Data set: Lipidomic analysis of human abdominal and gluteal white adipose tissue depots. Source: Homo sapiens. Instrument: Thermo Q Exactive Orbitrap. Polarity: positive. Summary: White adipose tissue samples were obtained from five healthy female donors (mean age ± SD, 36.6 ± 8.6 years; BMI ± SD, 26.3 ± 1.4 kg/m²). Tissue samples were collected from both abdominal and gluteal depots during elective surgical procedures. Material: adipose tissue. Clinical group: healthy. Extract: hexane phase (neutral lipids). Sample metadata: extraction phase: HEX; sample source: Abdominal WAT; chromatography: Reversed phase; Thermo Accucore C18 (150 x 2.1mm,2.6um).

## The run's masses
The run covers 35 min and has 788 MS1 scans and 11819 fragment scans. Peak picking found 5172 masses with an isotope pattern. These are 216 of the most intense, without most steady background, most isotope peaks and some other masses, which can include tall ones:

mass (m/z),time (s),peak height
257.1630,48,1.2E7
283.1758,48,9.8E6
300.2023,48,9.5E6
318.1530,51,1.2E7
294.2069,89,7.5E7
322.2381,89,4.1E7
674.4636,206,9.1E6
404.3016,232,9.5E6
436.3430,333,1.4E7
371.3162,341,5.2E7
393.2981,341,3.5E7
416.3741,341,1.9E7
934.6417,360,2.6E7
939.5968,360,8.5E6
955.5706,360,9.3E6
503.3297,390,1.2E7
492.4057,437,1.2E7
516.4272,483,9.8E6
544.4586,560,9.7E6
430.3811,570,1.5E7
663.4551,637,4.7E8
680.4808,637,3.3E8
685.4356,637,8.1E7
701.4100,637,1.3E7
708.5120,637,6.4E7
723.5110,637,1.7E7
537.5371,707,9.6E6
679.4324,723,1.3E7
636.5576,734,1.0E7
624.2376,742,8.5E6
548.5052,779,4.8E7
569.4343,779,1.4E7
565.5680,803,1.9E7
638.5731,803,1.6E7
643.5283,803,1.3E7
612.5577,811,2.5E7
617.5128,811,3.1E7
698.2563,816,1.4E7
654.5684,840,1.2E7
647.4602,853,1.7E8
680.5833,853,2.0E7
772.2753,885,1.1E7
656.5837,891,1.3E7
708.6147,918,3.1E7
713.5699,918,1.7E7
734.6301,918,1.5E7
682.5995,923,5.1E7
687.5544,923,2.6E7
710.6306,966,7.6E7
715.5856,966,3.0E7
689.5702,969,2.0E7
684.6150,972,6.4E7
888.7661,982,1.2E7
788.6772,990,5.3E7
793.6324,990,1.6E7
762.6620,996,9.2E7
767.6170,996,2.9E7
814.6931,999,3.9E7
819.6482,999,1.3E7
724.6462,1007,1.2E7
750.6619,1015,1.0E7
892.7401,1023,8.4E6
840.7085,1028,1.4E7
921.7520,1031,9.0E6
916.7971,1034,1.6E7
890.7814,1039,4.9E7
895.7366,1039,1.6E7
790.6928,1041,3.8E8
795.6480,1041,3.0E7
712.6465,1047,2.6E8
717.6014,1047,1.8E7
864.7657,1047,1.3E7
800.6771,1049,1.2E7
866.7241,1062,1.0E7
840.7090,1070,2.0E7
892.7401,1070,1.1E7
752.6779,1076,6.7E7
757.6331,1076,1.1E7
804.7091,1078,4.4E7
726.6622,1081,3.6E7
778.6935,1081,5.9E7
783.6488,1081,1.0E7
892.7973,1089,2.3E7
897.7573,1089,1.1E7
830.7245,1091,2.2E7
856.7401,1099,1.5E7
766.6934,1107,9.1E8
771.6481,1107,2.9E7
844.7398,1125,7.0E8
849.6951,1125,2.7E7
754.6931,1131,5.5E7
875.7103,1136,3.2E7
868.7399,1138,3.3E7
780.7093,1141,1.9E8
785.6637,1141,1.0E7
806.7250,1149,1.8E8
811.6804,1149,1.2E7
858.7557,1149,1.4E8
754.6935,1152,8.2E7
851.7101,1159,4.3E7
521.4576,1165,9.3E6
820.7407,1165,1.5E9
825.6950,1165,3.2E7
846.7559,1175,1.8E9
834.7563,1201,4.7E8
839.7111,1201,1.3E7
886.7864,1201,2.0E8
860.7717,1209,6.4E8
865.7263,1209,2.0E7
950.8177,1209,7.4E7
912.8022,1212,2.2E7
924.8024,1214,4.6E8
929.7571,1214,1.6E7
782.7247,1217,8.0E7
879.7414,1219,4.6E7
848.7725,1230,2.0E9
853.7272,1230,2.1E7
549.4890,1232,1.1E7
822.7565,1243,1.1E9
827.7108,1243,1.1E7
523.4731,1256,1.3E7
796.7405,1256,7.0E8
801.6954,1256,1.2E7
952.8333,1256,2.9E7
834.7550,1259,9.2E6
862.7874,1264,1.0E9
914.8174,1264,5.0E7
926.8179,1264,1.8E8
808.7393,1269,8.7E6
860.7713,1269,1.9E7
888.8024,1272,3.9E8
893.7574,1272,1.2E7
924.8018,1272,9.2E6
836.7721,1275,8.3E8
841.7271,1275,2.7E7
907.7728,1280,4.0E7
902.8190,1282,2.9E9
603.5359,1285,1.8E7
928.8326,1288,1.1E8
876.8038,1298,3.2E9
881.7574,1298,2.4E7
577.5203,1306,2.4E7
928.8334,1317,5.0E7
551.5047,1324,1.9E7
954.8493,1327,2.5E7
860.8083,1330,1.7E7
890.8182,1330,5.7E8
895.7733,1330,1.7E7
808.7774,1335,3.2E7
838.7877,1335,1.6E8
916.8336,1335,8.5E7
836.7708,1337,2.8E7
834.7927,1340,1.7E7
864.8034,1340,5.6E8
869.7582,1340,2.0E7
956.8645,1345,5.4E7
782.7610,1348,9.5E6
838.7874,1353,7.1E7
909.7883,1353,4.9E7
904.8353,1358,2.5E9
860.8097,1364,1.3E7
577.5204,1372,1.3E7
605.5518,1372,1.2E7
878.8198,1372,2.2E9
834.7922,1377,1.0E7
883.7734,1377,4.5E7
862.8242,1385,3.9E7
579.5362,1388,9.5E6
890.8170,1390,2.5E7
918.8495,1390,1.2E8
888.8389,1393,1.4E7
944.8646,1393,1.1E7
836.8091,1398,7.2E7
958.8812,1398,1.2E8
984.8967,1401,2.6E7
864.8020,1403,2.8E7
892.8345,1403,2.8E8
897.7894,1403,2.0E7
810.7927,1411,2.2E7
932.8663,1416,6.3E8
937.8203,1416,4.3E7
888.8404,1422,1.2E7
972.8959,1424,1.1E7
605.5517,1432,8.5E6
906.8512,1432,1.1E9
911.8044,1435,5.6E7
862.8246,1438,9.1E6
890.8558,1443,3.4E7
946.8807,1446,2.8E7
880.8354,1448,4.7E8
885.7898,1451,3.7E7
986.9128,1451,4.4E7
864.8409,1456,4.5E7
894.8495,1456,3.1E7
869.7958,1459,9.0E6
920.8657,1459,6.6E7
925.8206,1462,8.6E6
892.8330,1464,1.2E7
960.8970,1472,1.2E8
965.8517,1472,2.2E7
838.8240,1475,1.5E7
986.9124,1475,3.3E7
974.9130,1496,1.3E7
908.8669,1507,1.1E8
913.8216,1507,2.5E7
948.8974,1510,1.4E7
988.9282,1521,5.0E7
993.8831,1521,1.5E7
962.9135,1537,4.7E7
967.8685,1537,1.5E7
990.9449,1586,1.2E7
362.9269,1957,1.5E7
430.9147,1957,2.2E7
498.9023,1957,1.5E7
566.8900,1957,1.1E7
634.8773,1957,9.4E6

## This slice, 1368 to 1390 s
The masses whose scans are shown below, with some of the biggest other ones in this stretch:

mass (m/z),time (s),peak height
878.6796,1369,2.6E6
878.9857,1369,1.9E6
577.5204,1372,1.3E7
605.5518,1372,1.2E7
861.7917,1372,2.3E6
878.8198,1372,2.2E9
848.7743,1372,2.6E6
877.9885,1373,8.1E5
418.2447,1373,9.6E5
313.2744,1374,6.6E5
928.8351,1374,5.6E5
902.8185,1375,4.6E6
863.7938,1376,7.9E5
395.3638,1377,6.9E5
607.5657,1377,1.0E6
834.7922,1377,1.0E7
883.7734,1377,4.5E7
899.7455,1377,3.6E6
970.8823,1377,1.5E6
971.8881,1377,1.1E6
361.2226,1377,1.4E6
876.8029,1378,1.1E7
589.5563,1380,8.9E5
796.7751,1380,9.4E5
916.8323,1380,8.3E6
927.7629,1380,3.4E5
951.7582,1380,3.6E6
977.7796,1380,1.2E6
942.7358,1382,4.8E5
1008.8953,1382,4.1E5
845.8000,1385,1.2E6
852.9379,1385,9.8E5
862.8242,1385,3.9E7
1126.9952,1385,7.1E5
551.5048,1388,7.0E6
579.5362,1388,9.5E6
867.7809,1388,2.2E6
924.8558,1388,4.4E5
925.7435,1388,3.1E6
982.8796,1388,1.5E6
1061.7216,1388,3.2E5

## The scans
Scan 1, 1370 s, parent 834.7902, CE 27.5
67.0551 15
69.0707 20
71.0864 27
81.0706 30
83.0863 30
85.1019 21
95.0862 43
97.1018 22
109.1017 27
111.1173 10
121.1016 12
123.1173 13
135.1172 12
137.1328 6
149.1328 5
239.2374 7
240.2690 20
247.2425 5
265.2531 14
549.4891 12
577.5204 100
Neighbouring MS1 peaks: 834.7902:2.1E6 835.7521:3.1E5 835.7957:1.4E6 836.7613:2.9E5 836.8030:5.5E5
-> Likely formula C53H100O5 ([M+NH4]+, ion C53H104NO5+).
Annotated peaks:
  577.5204 C37H69O4+
  549.4891 C35H65O4+
  265.2531 C18H33O+
  247.2425 C18H31+
  240.2690 C16H34N+
  239.2374 C16H31O+
  111.1173 C8H15+
  109.1017 C8H13+
  97.1018 C7H13+
  95.0862 C7H11+
  85.1019 C6H13+
  83.0863 C6H11+
  81.0706 C6H9+
  71.0864 C5H11+
  69.0707 C5H9+
  67.0551 C5H7+

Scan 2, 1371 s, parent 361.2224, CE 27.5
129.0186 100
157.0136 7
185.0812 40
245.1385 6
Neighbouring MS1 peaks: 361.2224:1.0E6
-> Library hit: Tributyl citrate; C18H32O7; [M+H]+; CCCCOC(=O)CC(O)(CC(=O)OCCCC)C(=O)OCCCC.
Annotated peaks:
  185.0812 C9H13O4+
  157.0136 C6H5O5+
  129.0186 C5H5O4+

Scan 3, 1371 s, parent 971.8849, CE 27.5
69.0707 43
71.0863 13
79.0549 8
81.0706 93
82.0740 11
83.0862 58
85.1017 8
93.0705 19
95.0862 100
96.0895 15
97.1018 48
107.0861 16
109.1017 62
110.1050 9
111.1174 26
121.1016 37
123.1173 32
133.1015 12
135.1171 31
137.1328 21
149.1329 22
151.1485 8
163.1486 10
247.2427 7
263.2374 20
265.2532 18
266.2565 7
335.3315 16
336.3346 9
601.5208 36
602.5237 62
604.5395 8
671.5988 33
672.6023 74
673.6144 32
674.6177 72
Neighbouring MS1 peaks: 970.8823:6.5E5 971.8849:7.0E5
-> Best ion formula, uncertain: C62H116NO6+.

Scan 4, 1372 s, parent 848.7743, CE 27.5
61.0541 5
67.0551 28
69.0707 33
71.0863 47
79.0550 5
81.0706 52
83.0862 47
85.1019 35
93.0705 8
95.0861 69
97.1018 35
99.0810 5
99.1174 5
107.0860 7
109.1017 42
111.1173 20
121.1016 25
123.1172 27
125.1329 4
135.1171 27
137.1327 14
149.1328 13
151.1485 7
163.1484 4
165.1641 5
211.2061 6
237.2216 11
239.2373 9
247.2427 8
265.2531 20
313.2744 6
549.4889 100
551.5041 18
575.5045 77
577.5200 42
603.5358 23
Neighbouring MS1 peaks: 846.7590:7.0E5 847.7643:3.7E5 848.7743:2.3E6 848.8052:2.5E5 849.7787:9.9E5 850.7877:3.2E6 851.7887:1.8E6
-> Level 3: TG 50:2 | C53H98O6 | [M+NH4]+.
Annotated peaks:
  603.5358 C39H71O4+
  577.5200 C37H69O4+
  575.5045 C37H67O4+
  551.5041 C35H67O4+
  549.4889 C35H65O4+
  313.2744 C19H37O3+
  265.2531 C18H33O+
  247.2427 C18H31+
  239.2373 C16H31O+
  237.2216 C16H29O+
  211.2061 C14H27O+
  165.1641 C12H21+
  163.1484 C12H19+
  151.1485 C11H19+
  125.1329 C9H17+
  111.1173 C8H15+
  109.1017 C8H13+
  107.0860 C8H11+
  99.1174 C7H15+
  99.0810 C6H11O+
  97.1018 C7H13+
  95.0861 C7H11+
  93.0705 C7H9+
  85.1019 C6H13+
  83.0862 C6H11+
  81.0706 C6H9+
  79.0550 C6H7+
  71.0863 C5H11+
  69.0707 C5H9+
  67.0551 C5H7+

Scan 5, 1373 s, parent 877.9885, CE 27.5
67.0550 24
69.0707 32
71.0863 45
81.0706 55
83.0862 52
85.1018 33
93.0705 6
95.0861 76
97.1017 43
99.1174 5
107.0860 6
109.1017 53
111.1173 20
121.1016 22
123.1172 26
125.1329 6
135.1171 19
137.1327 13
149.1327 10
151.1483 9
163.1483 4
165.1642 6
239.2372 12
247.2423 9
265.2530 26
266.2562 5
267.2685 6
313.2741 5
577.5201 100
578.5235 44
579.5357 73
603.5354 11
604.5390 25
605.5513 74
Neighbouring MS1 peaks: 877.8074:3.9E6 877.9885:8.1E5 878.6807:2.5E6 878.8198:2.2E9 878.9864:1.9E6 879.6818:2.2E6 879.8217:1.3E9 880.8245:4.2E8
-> By mass alone: 165.1642 C12H21+, 151.1483 C11H19+, 125.1329 C9H17+, 111.1173 C8H15+, 109.1017 C8H13+, 107.0860 C8H11+, 99.1174 C7H15+, 97.1017 C7H13+, 95.0861 C7H11+, 93.0705 C7H9+, 85.1018 C6H13+, 83.0862 C6H11+, 81.0706 C6H9+, 71.0863 C5H11+, 69.0707 C5H9+, 67.0550 C5H7+. Formula: undetermined. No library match. The spectrum may be mixed.

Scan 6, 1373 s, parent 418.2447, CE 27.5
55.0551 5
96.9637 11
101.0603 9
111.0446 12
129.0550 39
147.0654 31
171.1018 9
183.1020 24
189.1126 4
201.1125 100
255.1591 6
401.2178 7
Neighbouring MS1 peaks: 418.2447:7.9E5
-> The ion is C20H36NO8+.
Annotated peaks:
  401.2178 C20H33O8+ (NH3 lost)
  201.1125 C10H17O4+
  189.1126 C9H17O4+
  183.1020 C10H15O3+
  171.1018 C9H15O3+
  147.0654 C6H11O4+
  129.0550 C6H9O3+
  111.0446 C6H7O2+
  101.0603 C5H9O2+
  55.0551 C4H7+

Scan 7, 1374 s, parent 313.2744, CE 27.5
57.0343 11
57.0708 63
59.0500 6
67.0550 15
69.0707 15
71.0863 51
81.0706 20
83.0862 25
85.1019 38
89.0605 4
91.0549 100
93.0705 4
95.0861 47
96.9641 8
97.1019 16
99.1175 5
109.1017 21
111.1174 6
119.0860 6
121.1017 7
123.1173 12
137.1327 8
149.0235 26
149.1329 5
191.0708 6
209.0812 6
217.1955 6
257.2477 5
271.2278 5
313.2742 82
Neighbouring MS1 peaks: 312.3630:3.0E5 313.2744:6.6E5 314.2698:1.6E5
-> The ion is C19H37O3+.
Annotated peaks:
  313.2742 C19H37O3+ (precursor)
  271.2278 C16H31O3+ (C3H6 lost)
  217.1955 C16H25+
  119.0860 C9H11+
  111.1174 C8H15+
  109.1017 C8H13+
  99.1175 C7H15+
  97.1019 C7H13+
  95.0861 C7H11+
  93.0705 C7H9+
  91.0549 C7H7+
  85.1019 C6H13+
  83.0862 C6H11+
  81.0706 C6H9+
  71.0863 C5H11+
  69.0707 C5H9+
  67.0550 C5H7+
  59.0500 C3H7O+
  57.0708 C4H9+
  57.0343 C3H5O+

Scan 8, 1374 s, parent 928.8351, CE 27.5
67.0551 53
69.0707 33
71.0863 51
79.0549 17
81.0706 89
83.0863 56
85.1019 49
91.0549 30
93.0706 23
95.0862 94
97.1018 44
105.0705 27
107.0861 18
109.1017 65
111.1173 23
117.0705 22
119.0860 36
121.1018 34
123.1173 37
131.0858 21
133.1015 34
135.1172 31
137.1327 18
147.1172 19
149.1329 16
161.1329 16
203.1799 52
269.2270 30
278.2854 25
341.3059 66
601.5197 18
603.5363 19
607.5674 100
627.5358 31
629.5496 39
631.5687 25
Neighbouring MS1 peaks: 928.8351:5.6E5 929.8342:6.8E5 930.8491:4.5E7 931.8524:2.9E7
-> The ion is C59H110NO6+. Likely class: Glycerolipids.
Annotated peaks:
  631.5687 C41H75O4+
  627.5358 C41H71O4+
  607.5674 C39H75O4+
  603.5363 C39H71O4+
  341.3059 C21H41O3+
  278.2854 C19H36N+
  269.2270 C20H29+
  203.1799 C15H23+
  161.1329 C12H17+
  147.1172 C11H15+
  133.1015 C10H13+
  131.0858 C10H11+
  119.0860 C9H11+
  117.0705 C9H9+
  111.1173 C8H15+
  109.1017 C8H13+
  107.0861 C8H11+
  105.0705 C8H9+
  97.1018 C7H13+
  95.0862 C7H11+
  93.0706 C7H9+
  91.0549 C7H7+
  85.1019 C6H13+
  83.0863 C6H11+
  81.0706 C6H9+
  79.0549 C6H7+
  71.0863 C5H11+
  69.0707 C5H9+
  67.0551 C5H7+

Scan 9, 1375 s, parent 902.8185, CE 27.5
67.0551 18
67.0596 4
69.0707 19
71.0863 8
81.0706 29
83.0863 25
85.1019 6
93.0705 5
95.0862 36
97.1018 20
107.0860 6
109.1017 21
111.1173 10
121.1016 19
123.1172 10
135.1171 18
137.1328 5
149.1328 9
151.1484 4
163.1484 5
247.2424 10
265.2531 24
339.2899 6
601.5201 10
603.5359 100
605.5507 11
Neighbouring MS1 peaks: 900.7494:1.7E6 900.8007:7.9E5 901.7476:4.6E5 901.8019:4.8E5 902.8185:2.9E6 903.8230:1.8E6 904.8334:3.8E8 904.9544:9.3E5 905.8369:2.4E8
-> triacylglycerol; TG 54:3; C57H104O6; [M+NH4]+. Only the total of carbons and double bonds is known.
Annotated peaks:
  603.5359 C39H71O4+
  601.5201 C39H69O4+
  339.2899 C21H39O3+
  265.2531 C18H33O+
  247.2424 C18H31+
  163.1484 C12H19+
  151.1484 C11H19+
  111.1173 C8H15+
  109.1017 C8H13+
  107.0860 C8H11+
  97.1018 C7H13+
  95.0862 C7H11+
  93.0705 C7H9+
  85.1019 C6H13+
  83.0863 C6H11+
  81.0706 C6H9+
  71.0863 C5H11+
  69.0707 C5H9+
  67.0551 C5H7+

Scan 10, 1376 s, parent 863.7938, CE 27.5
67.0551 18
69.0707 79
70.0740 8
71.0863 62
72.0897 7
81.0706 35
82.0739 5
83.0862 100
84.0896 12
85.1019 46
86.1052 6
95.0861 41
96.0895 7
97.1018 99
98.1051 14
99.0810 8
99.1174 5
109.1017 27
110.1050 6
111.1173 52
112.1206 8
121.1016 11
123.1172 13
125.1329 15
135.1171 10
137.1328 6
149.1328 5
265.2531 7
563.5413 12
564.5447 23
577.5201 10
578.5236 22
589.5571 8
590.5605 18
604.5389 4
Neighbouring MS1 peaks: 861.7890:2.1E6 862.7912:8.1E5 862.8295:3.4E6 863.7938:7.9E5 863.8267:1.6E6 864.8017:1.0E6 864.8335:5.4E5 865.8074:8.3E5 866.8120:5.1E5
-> By mass alone: 125.1329 C9H17+, 111.1173 C8H15+, 109.1017 C8H13+, 99.0810 C6H11O+, 97.1018 C7H13+, 95.0861 C7H11+, 85.1019 C6H13+, 83.0862 C6H11+, 81.0706 C6H9+, 71.0863 C5H11+, 69.0707 C5H9+, 67.0551 C5H7+. Formula: undetermined. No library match. The spectrum may be mixed.

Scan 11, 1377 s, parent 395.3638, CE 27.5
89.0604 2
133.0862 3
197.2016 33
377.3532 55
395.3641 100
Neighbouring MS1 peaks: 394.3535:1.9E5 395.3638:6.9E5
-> Best ion formula, uncertain: C24H47N2O2+.
Annotated peaks:
  395.3641 C24H47N2O2+ (precursor)
  377.3532 C24H45N2O+ (H2O lost)
  197.2016 C12H25N2+

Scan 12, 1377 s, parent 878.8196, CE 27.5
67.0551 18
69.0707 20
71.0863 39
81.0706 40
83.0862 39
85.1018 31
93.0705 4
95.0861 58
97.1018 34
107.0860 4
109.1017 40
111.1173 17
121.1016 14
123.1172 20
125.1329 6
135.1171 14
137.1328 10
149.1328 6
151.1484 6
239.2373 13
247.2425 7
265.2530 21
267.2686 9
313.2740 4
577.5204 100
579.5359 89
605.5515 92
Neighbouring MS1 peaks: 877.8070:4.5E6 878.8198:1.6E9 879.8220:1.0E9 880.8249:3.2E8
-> triacylglycerol; TG 52:1; C55H104O6; [M+NH4]+.
Annotated peaks:
  605.5515 C39H73O4+
  579.5359 C37H71O4+
  577.5204 C37H69O4+
  267.2686 C18H35O+
  265.2530 C18H33O+
  247.2425 C18H31+
  239.2373 C16H31O+
  151.1484 C11H19+
  125.1329 C9H17+
  111.1173 C8H15+
  109.1017 C8H13+
  107.0860 C8H11+
  97.1018 C7H13+
  95.0861 C7H11+
  93.0705 C7H9+
  85.1018 C6H13+
  83.0862 C6H11+
  81.0706 C6H9+
  71.0863 C5H11+
  69.0707 C5H9+
  67.0551 C5H7+

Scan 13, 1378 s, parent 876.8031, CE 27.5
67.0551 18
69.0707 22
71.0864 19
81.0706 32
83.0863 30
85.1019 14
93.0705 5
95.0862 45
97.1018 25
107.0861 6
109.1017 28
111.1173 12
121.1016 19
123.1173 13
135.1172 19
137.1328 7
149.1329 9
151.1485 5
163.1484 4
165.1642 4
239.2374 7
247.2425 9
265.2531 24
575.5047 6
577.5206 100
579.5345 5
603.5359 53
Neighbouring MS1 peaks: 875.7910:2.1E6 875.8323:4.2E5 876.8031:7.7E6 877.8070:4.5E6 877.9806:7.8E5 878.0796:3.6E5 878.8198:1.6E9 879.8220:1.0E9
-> [M+NH4]+ of TG 52:2, C55H102O6 (rule-based lipid annotation). Only the total of carbons and double bonds is known.
Annotated peaks:
  603.5359 C39H71O4+
  577.5206 C37H69O4+
  575.5047 C37H67O4+
  265.2531 C18H33O+
  247.2425 C18H31+
  239.2374 C16H31O+
  165.1642 C12H21+
  163.1484 C12H19+
  151.1485 C11H19+
  111.1173 C8H15+
  109.1017 C8H13+
  107.0861 C8H11+
  97.1018 C7H13+
  95.0862 C7H11+
  93.0705 C7H9+
  85.1019 C6H13+
  83.0863 C6H11+
  81.0706 C6H9+
  71.0864 C5H11+
  69.0707 C5H9+
  67.0551 C5H7+

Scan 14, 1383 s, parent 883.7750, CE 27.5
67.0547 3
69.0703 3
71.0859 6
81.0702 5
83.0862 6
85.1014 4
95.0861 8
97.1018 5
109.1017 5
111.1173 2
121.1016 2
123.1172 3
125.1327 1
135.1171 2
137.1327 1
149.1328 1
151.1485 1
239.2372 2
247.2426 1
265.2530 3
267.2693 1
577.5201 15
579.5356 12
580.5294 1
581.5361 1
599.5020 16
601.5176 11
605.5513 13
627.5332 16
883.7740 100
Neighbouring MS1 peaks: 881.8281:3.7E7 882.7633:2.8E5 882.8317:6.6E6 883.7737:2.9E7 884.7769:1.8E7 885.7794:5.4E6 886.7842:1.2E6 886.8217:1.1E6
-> Elutes with scan 12, and together they fit one molecule, C55H104O6, as [M+NH4]+ there and [M+Na]+ here. The ion is then C55H104NaO6+.
Annotated peaks:
  883.7740 C55H104NaO6+ (precursor)
  627.5332 C39H72NaO4+
  601.5176 C37H70NaO4+
  599.5020 C37H68NaO4+
  267.2693 C18H35O+
  265.2530 C18H33O+
  247.2426 C18H31+
  239.2372 C16H31O+
  151.1485 C11H19+
  125.1327 C9H17+
  111.1173 C8H15+
  109.1017 C8H13+
  97.1018 C7H13+
  95.0861 C7H11+
  85.1014 C6H13+
  83.0862 C6H11+
  81.0702 C6H9+
  71.0859 C5H11+
  69.0703 C5H9+
  67.0547 C5H7+

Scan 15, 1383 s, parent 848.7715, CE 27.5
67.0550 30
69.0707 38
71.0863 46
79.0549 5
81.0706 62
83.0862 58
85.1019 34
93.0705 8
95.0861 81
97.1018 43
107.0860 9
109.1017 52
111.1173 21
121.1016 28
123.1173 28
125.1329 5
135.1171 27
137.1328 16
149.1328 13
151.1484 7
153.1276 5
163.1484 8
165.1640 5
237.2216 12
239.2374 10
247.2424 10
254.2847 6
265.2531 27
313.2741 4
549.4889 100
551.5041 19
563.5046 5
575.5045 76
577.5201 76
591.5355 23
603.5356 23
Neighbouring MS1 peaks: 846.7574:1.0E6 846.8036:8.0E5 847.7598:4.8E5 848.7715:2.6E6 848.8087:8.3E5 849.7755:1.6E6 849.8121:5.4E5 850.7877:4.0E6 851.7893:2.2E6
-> [M+NH4]+ of TG 50:2, C53H98O6 (rule-based lipid annotation).
Annotated peaks:
  603.5356 C39H71O4+
  591.5355 C38H71O4+
  577.5201 C37H69O4+
  575.5045 C37H67O4+
  563.5046 C36H67O4+
  551.5041 C35H67O4+
  549.4889 C35H65O4+
  265.2531 C18H33O+
  254.2847 C17H36N+
  247.2424 C18H31+
  239.2374 C16H31O+
  237.2216 C16H29O+
  165.1640 C12H21+
  163.1484 C12H19+
  153.1276 C10H17O+
  151.1484 C11H19+
  125.1329 C9H17+
  111.1173 C8H15+
  109.1017 C8H13+
  107.0860 C8H11+
  97.1018 C7H13+
  95.0861 C7H11+
  93.0705 C7H9+
  85.1019 C6H13+
  83.0862 C6H11+
  81.0706 C6H9+
  79.0549 C6H7+
  71.0863 C5H11+
  69.0707 C5H9+
  67.0550 C5H7+

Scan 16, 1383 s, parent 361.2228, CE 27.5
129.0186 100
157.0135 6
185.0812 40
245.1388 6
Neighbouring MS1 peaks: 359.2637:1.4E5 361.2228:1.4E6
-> [M+H]+, C18H32O7, CCCCOC(=O)CC(O)(CC(=O)OCCCC)C(=O)OCCCC, Tributyl citrate [level 2].
Annotated peaks:
  185.0812 C9H13O4+
  157.0135 C6H5O5+
  129.0186 C5H5O4+

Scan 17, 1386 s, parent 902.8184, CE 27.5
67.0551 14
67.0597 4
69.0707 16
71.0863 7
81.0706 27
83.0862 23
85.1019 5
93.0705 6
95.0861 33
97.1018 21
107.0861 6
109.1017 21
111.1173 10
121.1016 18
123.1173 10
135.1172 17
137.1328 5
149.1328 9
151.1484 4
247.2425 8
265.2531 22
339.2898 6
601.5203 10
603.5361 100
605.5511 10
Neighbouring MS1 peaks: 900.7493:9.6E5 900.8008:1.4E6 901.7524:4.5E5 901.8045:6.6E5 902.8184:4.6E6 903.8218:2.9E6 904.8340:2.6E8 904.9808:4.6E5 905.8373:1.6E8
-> triacylglycerol; TG 54:3; C57H104O6; [M+NH4]+.
Annotated peaks:
  605.5511 C39H73O4+
  603.5361 C39H71O4+
  601.5203 C39H69O4+
  339.2898 C21H39O3+
  265.2531 C18H33O+
  247.2425 C18H31+
  151.1484 C11H19+
  111.1173 C8H15+
  109.1017 C8H13+
  107.0861 C8H11+
  97.1018 C7H13+
  95.0861 C7H11+
  93.0705 C7H9+
  85.1019 C6H13+
  83.0862 C6H11+
  81.0706 C6H9+
  71.0863 C5H11+
  69.0707 C5H9+
  67.0551 C5H7+

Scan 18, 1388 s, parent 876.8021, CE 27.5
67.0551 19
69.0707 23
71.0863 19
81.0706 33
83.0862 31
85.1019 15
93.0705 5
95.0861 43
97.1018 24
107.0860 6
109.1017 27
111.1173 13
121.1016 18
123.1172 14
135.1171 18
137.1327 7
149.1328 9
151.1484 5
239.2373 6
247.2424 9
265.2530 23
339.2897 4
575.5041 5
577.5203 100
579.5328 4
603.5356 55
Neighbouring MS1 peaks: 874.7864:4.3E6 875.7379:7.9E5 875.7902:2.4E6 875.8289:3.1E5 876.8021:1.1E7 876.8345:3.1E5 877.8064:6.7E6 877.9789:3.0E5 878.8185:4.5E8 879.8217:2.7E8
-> Level 3: TG 52:2 | C55H102O6 | [M+NH4]+. Sum composition; the individual chains are not resolved.
Annotated peaks:
  603.5356 C39H71O4+
  577.5203 C37H69O4+
  575.5041 C37H67O4+
  265.2530 C18H33O+
  247.2424 C18H31+
  239.2373 C16H31O+
  151.1484 C11H19+
  111.1173 C8H15+
  109.1017 C8H13+
  107.0860 C8H11+
  97.1018 C7H13+
  95.0861 C7H11+
  93.0705 C7H9+
  85.1019 C6H13+
  83.0862 C6H11+
  81.0706 C6H9+
  71.0863 C5H11+
  69.0707 C5H9+
  67.0551 C5H7+

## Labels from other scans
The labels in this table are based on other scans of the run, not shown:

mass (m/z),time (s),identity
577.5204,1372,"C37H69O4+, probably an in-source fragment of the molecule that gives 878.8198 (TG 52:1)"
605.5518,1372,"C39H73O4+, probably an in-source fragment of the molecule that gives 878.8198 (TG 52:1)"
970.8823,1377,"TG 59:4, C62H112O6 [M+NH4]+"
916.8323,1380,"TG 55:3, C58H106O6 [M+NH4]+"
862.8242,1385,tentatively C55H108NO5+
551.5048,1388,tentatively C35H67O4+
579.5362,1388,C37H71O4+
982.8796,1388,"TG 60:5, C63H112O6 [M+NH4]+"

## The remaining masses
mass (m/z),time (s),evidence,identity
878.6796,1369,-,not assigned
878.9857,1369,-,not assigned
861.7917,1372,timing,probably [M+H]+ of the molecule that gives 878.8198 (TG 52:1)
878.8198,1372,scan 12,"TG 52:1, C55H104O6 [M+NH4]+"
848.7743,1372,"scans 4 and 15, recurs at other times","TG 50:2, C53H98O6 [M+NH4]+ (perhaps background, or a peak's tail)"
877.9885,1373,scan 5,not assigned
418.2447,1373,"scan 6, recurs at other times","C20H36NO8+ (perhaps background, or a peak's tail)"
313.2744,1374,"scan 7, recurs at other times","C19H37O3+ (perhaps background, or a peak's tail)"
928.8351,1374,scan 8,C59H110NO6+
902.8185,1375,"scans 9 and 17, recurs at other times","TG 54:3, C57H104O6 [M+NH4]+ (perhaps background, or a peak's tail)"
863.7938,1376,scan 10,not assigned
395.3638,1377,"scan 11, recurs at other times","tentatively C24H47N2O2+ (perhaps background, or a peak's tail)"
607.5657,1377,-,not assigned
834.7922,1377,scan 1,probably C53H100O5 [M+NH4]+
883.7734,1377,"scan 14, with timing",probably [M+Na]+ of the molecule that gives 878.8198 (TG 52:1)
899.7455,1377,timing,probably [M+K]+ of the molecule that gives 878.8198 (TG 52:1)
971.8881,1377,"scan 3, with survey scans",probably an isotope peak of 970.8823
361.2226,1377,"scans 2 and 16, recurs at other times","putatively Tributyl citrate, C18H32O7 [M+H]+, usually a lab contaminant (perhaps background, or a peak's tail)"
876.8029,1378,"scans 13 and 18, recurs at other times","TG 52:2, C55H102O6 [M+NH4]+ (perhaps background, or a peak's tail)"
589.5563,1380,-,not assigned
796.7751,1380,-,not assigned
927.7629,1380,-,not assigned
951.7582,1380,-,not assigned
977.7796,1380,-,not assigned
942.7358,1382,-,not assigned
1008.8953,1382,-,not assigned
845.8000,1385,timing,probably [M+H]+ of the molecule that gives 862.8242 (tentatively C55H104O5)
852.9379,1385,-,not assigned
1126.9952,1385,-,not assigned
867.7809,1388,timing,probably [M+Na]+ of the molecule that gives 862.8242 (tentatively C55H104O5)
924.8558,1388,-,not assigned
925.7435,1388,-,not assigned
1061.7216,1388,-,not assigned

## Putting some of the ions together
- At 1372 s, 6 masses probably come from one molecule, TG 52:1 (C55H104O6): 878.8198 [M+NH4]+, 861.7917 [M+H]+, 883.7734 [M+Na]+, 899.7455 [M+K]+, 577.5204 fragment and 605.5518 fragment.
- At 1385 s, 3 masses probably come from one molecule, C55H104O5: 862.8242 [M+NH4]+, 845.8000 [M+H]+ and 867.7809 [M+Na]+.